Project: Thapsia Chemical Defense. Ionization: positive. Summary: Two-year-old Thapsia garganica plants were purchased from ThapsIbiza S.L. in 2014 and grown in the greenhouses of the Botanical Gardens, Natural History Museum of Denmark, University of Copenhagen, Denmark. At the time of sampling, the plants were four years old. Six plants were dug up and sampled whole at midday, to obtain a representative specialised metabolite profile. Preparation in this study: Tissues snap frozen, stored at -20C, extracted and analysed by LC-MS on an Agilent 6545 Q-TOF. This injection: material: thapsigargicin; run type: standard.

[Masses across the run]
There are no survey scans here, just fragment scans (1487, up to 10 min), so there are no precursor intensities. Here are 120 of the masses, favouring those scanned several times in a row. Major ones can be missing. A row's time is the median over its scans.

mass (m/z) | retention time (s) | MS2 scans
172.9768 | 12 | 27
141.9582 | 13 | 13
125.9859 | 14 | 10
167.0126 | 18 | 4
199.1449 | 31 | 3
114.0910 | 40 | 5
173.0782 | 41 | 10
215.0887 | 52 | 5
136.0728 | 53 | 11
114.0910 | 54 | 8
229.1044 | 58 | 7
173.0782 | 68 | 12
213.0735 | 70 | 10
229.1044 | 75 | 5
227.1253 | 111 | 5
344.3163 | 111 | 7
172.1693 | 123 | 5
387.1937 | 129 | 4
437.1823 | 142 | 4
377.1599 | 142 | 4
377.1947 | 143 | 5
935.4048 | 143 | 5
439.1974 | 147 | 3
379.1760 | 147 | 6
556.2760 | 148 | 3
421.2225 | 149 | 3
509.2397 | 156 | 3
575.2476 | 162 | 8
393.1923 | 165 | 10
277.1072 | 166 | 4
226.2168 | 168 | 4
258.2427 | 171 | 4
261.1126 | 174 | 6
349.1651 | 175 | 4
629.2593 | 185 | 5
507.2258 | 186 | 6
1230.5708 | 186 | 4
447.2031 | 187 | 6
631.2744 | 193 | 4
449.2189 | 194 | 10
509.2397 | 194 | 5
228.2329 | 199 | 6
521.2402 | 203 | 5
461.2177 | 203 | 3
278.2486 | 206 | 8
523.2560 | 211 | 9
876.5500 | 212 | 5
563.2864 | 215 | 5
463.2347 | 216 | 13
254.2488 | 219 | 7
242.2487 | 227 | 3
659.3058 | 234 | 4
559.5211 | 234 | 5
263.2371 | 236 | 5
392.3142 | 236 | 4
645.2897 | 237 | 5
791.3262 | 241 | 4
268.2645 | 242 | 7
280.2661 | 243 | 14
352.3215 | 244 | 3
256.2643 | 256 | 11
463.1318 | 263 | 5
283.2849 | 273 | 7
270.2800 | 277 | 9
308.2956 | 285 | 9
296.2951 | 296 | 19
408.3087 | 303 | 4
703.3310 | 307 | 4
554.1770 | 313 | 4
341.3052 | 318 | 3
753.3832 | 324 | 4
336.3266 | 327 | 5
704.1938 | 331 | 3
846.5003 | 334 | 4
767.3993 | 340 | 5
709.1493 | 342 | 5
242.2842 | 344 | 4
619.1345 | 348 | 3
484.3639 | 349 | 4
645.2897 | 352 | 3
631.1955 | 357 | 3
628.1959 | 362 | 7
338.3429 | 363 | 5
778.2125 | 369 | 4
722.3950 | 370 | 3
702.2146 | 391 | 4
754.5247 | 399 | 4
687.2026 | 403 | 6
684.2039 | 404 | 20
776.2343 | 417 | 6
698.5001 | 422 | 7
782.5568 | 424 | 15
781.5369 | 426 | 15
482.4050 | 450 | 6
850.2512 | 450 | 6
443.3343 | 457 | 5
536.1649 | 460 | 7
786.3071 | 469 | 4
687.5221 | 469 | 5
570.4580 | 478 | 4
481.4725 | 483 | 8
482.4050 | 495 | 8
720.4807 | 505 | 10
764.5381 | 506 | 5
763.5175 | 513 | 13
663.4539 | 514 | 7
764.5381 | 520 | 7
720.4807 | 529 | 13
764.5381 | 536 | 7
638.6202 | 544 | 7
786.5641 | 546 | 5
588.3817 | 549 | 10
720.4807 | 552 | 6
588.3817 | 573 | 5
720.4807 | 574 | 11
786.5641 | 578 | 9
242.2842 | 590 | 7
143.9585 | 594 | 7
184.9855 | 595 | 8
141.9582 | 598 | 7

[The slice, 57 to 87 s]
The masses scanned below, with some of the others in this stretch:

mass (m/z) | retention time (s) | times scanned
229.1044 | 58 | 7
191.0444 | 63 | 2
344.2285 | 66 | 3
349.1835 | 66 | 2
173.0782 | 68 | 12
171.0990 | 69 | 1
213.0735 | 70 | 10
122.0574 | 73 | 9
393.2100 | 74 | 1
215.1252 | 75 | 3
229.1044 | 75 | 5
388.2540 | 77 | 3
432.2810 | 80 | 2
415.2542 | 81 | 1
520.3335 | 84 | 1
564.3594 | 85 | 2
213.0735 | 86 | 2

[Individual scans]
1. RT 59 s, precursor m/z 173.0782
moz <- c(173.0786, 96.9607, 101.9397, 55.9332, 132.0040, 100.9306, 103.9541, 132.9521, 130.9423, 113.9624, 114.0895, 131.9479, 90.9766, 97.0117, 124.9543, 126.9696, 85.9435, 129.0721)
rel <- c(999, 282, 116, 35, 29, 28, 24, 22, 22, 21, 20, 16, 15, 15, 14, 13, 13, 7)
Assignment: Likely inorganic or metal-containing ion. Confidence 0.80.

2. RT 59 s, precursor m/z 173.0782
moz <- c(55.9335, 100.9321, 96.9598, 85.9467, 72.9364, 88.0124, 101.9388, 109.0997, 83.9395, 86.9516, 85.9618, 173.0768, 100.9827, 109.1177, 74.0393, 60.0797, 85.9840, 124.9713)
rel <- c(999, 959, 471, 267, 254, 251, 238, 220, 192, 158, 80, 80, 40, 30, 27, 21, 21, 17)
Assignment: Likely inorganic or metal-containing ion. Confidence 0.80.

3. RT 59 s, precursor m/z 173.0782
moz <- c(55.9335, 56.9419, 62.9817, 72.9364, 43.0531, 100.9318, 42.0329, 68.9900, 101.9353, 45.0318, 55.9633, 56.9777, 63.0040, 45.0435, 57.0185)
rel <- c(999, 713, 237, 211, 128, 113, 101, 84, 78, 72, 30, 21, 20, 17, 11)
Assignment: Likely inorganic or metal-containing ion. Confidence 0.80.

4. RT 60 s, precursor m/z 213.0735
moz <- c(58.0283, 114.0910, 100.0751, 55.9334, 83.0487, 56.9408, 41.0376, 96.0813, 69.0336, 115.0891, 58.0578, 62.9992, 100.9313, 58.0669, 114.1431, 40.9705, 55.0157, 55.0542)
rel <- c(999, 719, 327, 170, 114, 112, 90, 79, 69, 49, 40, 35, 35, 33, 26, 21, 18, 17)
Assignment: Low-mass fragments fit 58.0283 C2H4NO+, 41.0376 C3H5+.

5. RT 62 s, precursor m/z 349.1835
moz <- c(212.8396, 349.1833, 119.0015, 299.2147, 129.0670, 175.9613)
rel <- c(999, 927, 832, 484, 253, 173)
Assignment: The ion is C14H30NaO8+. This ion alone may not settle the call. Much of the strong signal is not assigned to this ion.

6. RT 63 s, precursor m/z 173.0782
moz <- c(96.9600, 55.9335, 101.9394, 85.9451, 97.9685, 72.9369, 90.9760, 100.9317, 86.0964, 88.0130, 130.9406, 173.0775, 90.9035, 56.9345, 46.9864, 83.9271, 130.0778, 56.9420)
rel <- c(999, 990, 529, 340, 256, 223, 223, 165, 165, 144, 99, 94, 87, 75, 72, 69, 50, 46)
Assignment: Likely inorganic or metal-containing ion. Confidence 0.80.

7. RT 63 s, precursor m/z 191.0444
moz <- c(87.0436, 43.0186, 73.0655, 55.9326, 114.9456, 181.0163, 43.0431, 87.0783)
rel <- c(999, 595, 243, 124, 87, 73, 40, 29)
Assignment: Ion formula probably C9H7N2O3+.

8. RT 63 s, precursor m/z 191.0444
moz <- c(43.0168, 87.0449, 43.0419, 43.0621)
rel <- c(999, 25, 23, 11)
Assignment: Ion formula probably C9H7N2O3+. Confidence 0.60.
Peak formulas, by exact mass:
  43.0168 C2H3O+
Chance of each structure for C9H6N2O3 [M+H]+:
  Nitroxoline, O=[N+]([O-])c1ccc(O)c2ncccc12 0.48
  something else 0.52

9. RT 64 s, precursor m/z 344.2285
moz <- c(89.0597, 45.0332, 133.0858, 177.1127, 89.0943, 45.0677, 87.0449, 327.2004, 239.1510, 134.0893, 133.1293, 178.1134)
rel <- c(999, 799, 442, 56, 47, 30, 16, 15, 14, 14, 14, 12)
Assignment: Best structure, with high confidence: heptaethylene glycol, OCCOCCOCCOCCOCCOCCOCCO (C14H30O8, [M+NH4]+). Confidence 0.96.
Peak formulas, by exact mass:
  45.0332 C2H5O+
  89.0597 C4H9O2+ (*CCOCCO)
  133.0858 C6H13O3+ (*CCOCCOCCO)
  177.1127 C8H17O4+ (*CCOCCOCCOCCO)
Chance of each structure for C14H30O8 [M+NH4]+:
  heptaethylene glycol, OCCOCCOCCOCCOCCOCCOCCO 0.96
  something else 0.04

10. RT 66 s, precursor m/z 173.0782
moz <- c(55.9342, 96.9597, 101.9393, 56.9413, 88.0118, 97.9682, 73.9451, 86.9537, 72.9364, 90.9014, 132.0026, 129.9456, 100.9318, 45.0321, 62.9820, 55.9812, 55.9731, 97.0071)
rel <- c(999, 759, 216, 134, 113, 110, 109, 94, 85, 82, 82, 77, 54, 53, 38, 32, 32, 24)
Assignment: Likely inorganic or metal-containing ion. Confidence 0.80.

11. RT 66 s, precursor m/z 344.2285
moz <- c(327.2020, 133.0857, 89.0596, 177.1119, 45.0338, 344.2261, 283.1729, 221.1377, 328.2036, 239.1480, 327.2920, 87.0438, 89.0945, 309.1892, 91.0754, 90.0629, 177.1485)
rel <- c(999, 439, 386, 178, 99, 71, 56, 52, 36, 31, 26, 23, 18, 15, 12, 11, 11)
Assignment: Best structure, with high confidence: heptaethylene glycol, OCCOCCOCCOCCOCCOCCOCCO (C14H30O8, [M+NH4]+). Confidence 0.97. Class: Organooxygen compounds.
Peak formulas, by exact mass:
  45.0338 C2H5O+
  89.0596 C4H9O2+ (*CCOCCO)
  133.0857 C6H13O3+ (*CCOCCOCCO)
  177.1119 C8H17O4+ (*CCOCCOCCOCCO)
  283.1729 C12H27O7+ (*OCCOCCOCCOCCOCCOCCO)
  327.2020 C14H31O8+
  344.2261 precursor
Chance of each structure for C14H30O8 [M+NH4]+:
  heptaethylene glycol, OCCOCCOCCOCCOCCOCCOCCO 0.97
  something else 0.03

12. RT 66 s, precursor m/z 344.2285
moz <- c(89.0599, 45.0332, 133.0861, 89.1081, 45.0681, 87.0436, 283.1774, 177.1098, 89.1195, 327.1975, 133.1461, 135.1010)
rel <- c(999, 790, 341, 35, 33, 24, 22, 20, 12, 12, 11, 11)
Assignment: Best structure, with high confidence: heptaethylene glycol, OCCOCCOCCOCCOCCOCCOCCO (C14H30O8, [M+NH4]+). Confidence 0.95.
Peak formulas, by exact mass:
  45.0332 C2H5O+
  89.0599 C4H9O2+ (*CCOCCO)
  133.0861 C6H13O3+ (*CCOCCOCCO)
Chance of each structure for C14H30O8 [M+NH4]+:
  heptaethylene glycol, OCCOCCOCCOCCOCCOCCOCCO 0.95
  something else 0.05

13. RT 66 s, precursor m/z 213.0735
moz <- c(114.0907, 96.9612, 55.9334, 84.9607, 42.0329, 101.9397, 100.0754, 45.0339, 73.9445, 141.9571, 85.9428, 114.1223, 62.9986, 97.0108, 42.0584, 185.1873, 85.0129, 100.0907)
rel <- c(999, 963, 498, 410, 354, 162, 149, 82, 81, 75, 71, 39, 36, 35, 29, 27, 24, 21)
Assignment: Low-mass fragments fit 45.0339 C2H5O+, 42.0329 C2H4N+.

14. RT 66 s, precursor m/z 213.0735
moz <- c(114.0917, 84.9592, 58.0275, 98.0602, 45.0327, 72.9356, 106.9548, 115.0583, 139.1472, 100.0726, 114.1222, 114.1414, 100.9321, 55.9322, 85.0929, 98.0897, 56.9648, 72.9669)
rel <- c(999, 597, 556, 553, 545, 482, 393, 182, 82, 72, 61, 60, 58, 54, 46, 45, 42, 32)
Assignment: Low-mass fragments fit 58.0275 C2H4NO+, 45.0327 C2H5O+.

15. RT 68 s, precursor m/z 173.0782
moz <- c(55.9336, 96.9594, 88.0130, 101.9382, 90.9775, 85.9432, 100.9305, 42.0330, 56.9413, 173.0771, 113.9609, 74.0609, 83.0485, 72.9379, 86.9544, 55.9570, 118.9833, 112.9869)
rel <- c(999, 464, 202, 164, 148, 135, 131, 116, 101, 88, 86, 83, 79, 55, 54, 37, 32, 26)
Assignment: Likely inorganic or metal-containing ion. Confidence 0.80.

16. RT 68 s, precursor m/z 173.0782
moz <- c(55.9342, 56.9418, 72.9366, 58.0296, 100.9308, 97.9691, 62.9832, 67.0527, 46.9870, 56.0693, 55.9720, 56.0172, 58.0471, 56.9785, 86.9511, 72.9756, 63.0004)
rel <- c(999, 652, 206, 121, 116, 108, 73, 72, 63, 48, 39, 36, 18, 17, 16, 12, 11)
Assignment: Likely inorganic or metal-containing ion. Confidence 0.80.

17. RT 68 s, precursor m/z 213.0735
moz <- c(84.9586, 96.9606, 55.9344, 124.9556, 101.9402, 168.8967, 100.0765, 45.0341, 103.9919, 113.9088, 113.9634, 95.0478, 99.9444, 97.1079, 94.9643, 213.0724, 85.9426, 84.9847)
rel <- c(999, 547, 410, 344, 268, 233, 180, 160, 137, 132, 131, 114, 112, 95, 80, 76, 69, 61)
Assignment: Low-mass fragments fit 45.0341 C2H5O+.

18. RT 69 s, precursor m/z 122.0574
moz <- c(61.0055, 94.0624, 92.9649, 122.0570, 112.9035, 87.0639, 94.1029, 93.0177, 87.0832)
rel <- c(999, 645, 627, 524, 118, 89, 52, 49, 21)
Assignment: Ion formula probably C5H9NNaO+. Confidence 0.51.
Peak formulas, by exact mass:
  94.0624 C4H9NNa+
  122.0570 precursor
Chance of each structure for C5H9NO [M+Na]+:
  3-propan-2-ylaziridin-2-one, CC(C)C1NC1=O 0.11
  something else 0.89

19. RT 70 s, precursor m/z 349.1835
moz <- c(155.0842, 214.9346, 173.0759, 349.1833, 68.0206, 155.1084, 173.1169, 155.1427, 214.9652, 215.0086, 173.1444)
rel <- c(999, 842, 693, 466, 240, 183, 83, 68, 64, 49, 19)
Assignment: Elutes with scan 9, and together they fit one molecule, C14H30O8, as [M+NH4]+ there and [M+Na]+ here. The ion is then C14H30NaO8+.

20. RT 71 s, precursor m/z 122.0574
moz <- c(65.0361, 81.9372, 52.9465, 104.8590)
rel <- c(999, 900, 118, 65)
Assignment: Ion formula probably C5H9NNaO+. Much of the strong signal is not assigned to this ion.

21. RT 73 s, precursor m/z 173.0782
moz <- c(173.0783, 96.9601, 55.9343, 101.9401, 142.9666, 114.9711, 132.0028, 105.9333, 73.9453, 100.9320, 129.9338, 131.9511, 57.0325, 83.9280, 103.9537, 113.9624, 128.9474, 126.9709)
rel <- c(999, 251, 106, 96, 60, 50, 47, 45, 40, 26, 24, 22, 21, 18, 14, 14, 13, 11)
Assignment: Likely inorganic or metal-containing ion. Confidence 0.80.

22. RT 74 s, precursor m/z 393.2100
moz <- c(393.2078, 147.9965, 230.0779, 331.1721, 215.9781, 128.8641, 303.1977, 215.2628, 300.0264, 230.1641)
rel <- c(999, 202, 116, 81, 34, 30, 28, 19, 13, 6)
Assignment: Likely Octaethylene glycol, OCCOCCOCCOCCOCCOCCOCCOCCO (C16H34O9, [M+Na]+). Confidence 0.85. Class: Organooxygen compounds. This ion alone may not settle the call.

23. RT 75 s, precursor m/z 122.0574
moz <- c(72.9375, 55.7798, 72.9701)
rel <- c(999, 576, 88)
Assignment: Ion formula probably C5H9NNaO+. A better scan would help confirm this. Much of the strong signal is not assigned to this ion.

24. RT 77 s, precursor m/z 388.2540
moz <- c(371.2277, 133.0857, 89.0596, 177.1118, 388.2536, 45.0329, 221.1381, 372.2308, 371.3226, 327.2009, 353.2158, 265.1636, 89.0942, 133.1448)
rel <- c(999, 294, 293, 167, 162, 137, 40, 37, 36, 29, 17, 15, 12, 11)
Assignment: Elutes with scan 22, and the two masses fit one molecule, C16H34O9, as [M+Na]+ there and [M+NH4]+ here. Best structure, with high confidence: Octaethylene glycol, OCCOCCOCCOCCOCCOCCOCCOCCO (C16H34O9, [M+NH4]+). Confidence 0.91. Class: Organooxygen compounds.
Peak formulas, by exact mass:
  45.0329 C2H5O+
  89.0596 C4H9O2+ (*CCOCCO)
  133.0857 C6H13O3+ (*CCOCCOCCO)
  177.1118 C8H17O4+ (*CCOCCOCCOCCO)
  371.2277 C16H35O9+
  388.2536 precursor
Chance of each structure for C16H34O9 [M+NH4]+:
  Octaethylene glycol, OCCOCCOCCOCCOCCOCCOCCOCCO 0.91
  something else 0.09

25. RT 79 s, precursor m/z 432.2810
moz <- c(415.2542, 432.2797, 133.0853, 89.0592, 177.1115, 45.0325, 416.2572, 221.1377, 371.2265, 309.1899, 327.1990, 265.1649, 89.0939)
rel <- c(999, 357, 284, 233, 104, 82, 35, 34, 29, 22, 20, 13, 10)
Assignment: Likely Nonaethylene glycol, OCCOCCOCCOCCOCCOCCOCCOCCOCCO or a close isomer (C18H38O10, [M+NH4]+). Confidence 0.84.
Peak formulas, by exact mass:
  45.0325 C2H5O+
  89.0592 C4H9O2+
  133.0853 C6H13O3+
  177.1115 C8H17O4+
  415.2542 C18H39O10+
  432.2797 precursor
Chance of each structure for C18H38O10 [M+NH4]+:
  Nonaethylene glycol, OCCOCCOCCOCCOCCOCCOCCOCCOCCO 0.50
  something else 0.50

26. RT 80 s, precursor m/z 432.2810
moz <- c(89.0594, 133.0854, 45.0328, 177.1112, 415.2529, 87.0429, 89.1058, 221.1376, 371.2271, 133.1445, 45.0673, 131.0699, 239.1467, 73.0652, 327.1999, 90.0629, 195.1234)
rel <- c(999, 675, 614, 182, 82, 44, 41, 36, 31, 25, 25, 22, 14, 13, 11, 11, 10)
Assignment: Nonaethylene glycol, OCCOCCOCCOCCOCCOCCOCCOCCOCCO or a close isomer (C18H38O10, [M+NH4]+). Confidence 0.91.
Peak formulas, by exact mass:
  45.0328 C2H5O+
  87.0429 C4H7O2+
  89.0594 C4H9O2+
  133.0854 C6H13O3+
  177.1112 C8H17O4+
  415.2529 C18H39O10+
Chance of each structure for C18H38O10 [M+NH4]+:
  Nonaethylene glycol, OCCOCCOCCOCCOCCOCCOCCOCCOCCO 0.43
  something else 0.57

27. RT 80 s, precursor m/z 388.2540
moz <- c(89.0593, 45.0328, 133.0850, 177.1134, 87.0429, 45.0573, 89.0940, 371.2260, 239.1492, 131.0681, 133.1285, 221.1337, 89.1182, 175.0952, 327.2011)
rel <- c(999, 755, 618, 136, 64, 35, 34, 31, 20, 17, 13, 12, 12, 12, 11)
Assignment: Appears at about the same time as scan 22, and the two masses fit one molecule, C16H34O9, as [M+Na]+ there and [M+NH4]+ here. Likely Octaethylene glycol, OCCOCCOCCOCCOCCOCCOCCOCCO (C16H34O9, [M+NH4]+). Confidence 0.87. Class: Organooxygen compounds.
Peak formulas, by exact mass:
  45.0328 C2H5O+
  87.0429 C4H7O2+
  89.0593 C4H9O2+ (*CCOCCO)
  133.0850 C6H13O3+ (*CCOCCOCCO)
  177.1134 C11H15NO+•
Chance of each structure for C16H34O9 [M+NH4]+:
  Octaethylene glycol, OCCOCCOCCOCCOCCOCCOCCOCCO 0.87
  something else 0.13

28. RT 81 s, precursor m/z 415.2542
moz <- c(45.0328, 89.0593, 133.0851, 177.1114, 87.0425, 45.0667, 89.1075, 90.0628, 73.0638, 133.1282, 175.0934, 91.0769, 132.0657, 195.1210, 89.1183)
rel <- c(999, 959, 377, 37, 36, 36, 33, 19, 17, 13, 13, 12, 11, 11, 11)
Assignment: Appears at about the same time as scan 25, and the two masses fit one molecule, C18H38O10, as [M+NH4]+ there and [M+H]+ here. That would make the ion C18H39O10+.
Peak formulas, by exact mass:
  45.0328 C2H5O+
  89.0593 C4H9O2+
  133.0851 C6H13O3+

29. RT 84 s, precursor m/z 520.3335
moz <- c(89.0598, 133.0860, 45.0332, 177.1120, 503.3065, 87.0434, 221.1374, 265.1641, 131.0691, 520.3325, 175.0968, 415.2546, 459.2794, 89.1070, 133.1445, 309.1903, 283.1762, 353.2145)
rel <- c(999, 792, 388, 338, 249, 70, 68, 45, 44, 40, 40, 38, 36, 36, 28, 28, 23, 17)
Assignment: Level 3: C22H46O12 | [M+NH4]+ | undecaethylene glycol or isomer | OCCOCCOCCOCCOCCOCCOCCOCCOCCOCCOCCO.
Peak formulas, by exact mass:
  87.0434 C4H7O2+
  89.0598 C4H9O2+
  131.0691 C6H11O3+
  133.0860 C6H13O3+
  175.0968 C8H15O4+
  177.1120 C8H17O4+
  221.1374 C10H21O5+
  503.3065 C22H47O12+
  520.3325 precursor

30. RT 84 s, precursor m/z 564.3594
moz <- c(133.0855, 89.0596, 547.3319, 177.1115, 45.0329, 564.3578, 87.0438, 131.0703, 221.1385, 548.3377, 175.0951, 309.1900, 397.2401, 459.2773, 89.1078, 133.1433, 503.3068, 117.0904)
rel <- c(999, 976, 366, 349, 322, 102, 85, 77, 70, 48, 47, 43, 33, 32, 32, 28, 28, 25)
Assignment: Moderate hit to dodecaethylene glycol, OCCOCCOCCOCCOCCOCCOCCOCCOCCOCCOCCOCCO; C24H50O13 as [M+NH4]+. The formula is firmer than the structure.
Peak formulas, by exact mass:
  87.0438 C4H7O2+
  89.0596 C4H9O2+
  117.0904 C6H13O2+
  131.0703 C6H11O3+
  133.0855 C6H13O3+
  175.0951 C8H15O4+
  177.1115 C8H17O4+
  221.1385 C10H21O5+
  309.1900 C14H29O7+
  503.3068 C22H47O12+
  547.3319 C24H51O13+
  564.3578 precursor

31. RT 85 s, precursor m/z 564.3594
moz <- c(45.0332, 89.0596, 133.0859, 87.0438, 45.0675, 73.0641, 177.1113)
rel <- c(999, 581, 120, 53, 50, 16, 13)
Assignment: Likely dodecaethylene glycol, OCCOCCOCCOCCOCCOCCOCCOCCOCCOCCOCCOCCO (C24H50O13, [M+NH4]+). Confidence 0.82.
Peak formulas, by exact mass:
  45.0332 C2H5O+
  87.0438 C4H7O2+
  89.0596 C4H9O2+ (*CCOCCO)
  133.0859 C6H13O3+ (*CCOCCOCCO)
Chance of each structure for C24H50O13 [M+NH4]+:
  dodecaethylene glycol, OCCOCCOCCOCCOCCOCCOCCOCCOCCOCCOCCOCCO 0.82
  something else 0.18

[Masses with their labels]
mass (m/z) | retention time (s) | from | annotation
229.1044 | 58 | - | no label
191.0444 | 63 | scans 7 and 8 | tentatively C9H7N2O3+
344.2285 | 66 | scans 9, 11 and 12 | heptaethylene glycol, C14H30O8 [M+NH4]+, usually a lab contaminant
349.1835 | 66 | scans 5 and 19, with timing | probably [M+Na]+ of the molecule that gives 344.2285 (heptaethylene glycol), usually a lab contaminant
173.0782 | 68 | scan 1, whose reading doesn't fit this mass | no label
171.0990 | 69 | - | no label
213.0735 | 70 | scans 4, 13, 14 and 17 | no label
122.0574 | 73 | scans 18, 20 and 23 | tentatively C5H9NNaO+
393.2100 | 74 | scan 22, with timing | probably [M+Na]+ of the molecule that gives 388.2540 (Octaethylene glycol), usually a lab contaminant
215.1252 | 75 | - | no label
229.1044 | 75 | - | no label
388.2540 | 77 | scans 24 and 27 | Octaethylene glycol, C16H34O9 [M+NH4]+, usually a lab contaminant
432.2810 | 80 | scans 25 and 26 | likely Nonaethylene glycol or an isomer, C18H38O10 [M+NH4]+, usually a lab contaminant
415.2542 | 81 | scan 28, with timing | probably [M+H]+ of the molecule that gives 432.2810 (likely Nonaethylene glycol or an isomer), usually a lab contaminant
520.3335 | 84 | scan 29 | tentatively undecaethylene glycol or an isomer, C22H46O12 [M+NH4]+, usually a lab contaminant
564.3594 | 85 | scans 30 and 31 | likely dodecaethylene glycol, C24H50O13 [M+NH4]+, usually a lab contaminant
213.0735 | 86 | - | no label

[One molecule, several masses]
- At 66 s, 2 masses probably come from one molecule, heptaethylene glycol (C14H30O8), usually a lab contaminant: 344.2285 [M+NH4]+ and 349.1835 [M+Na]+.
- At 77 s, 2 masses probably come from one molecule, Octaethylene glycol (C16H34O9), usually a lab contaminant: 388.2540 [M+NH4]+ and 393.2100 [M+Na]+.
- At 80 s, 2 masses probably come from one molecule, likely Nonaethylene glycol or an isomer (C18H38O10), usually a lab contaminant: 432.2810 [M+NH4]+ and 415.2542 [M+H]+.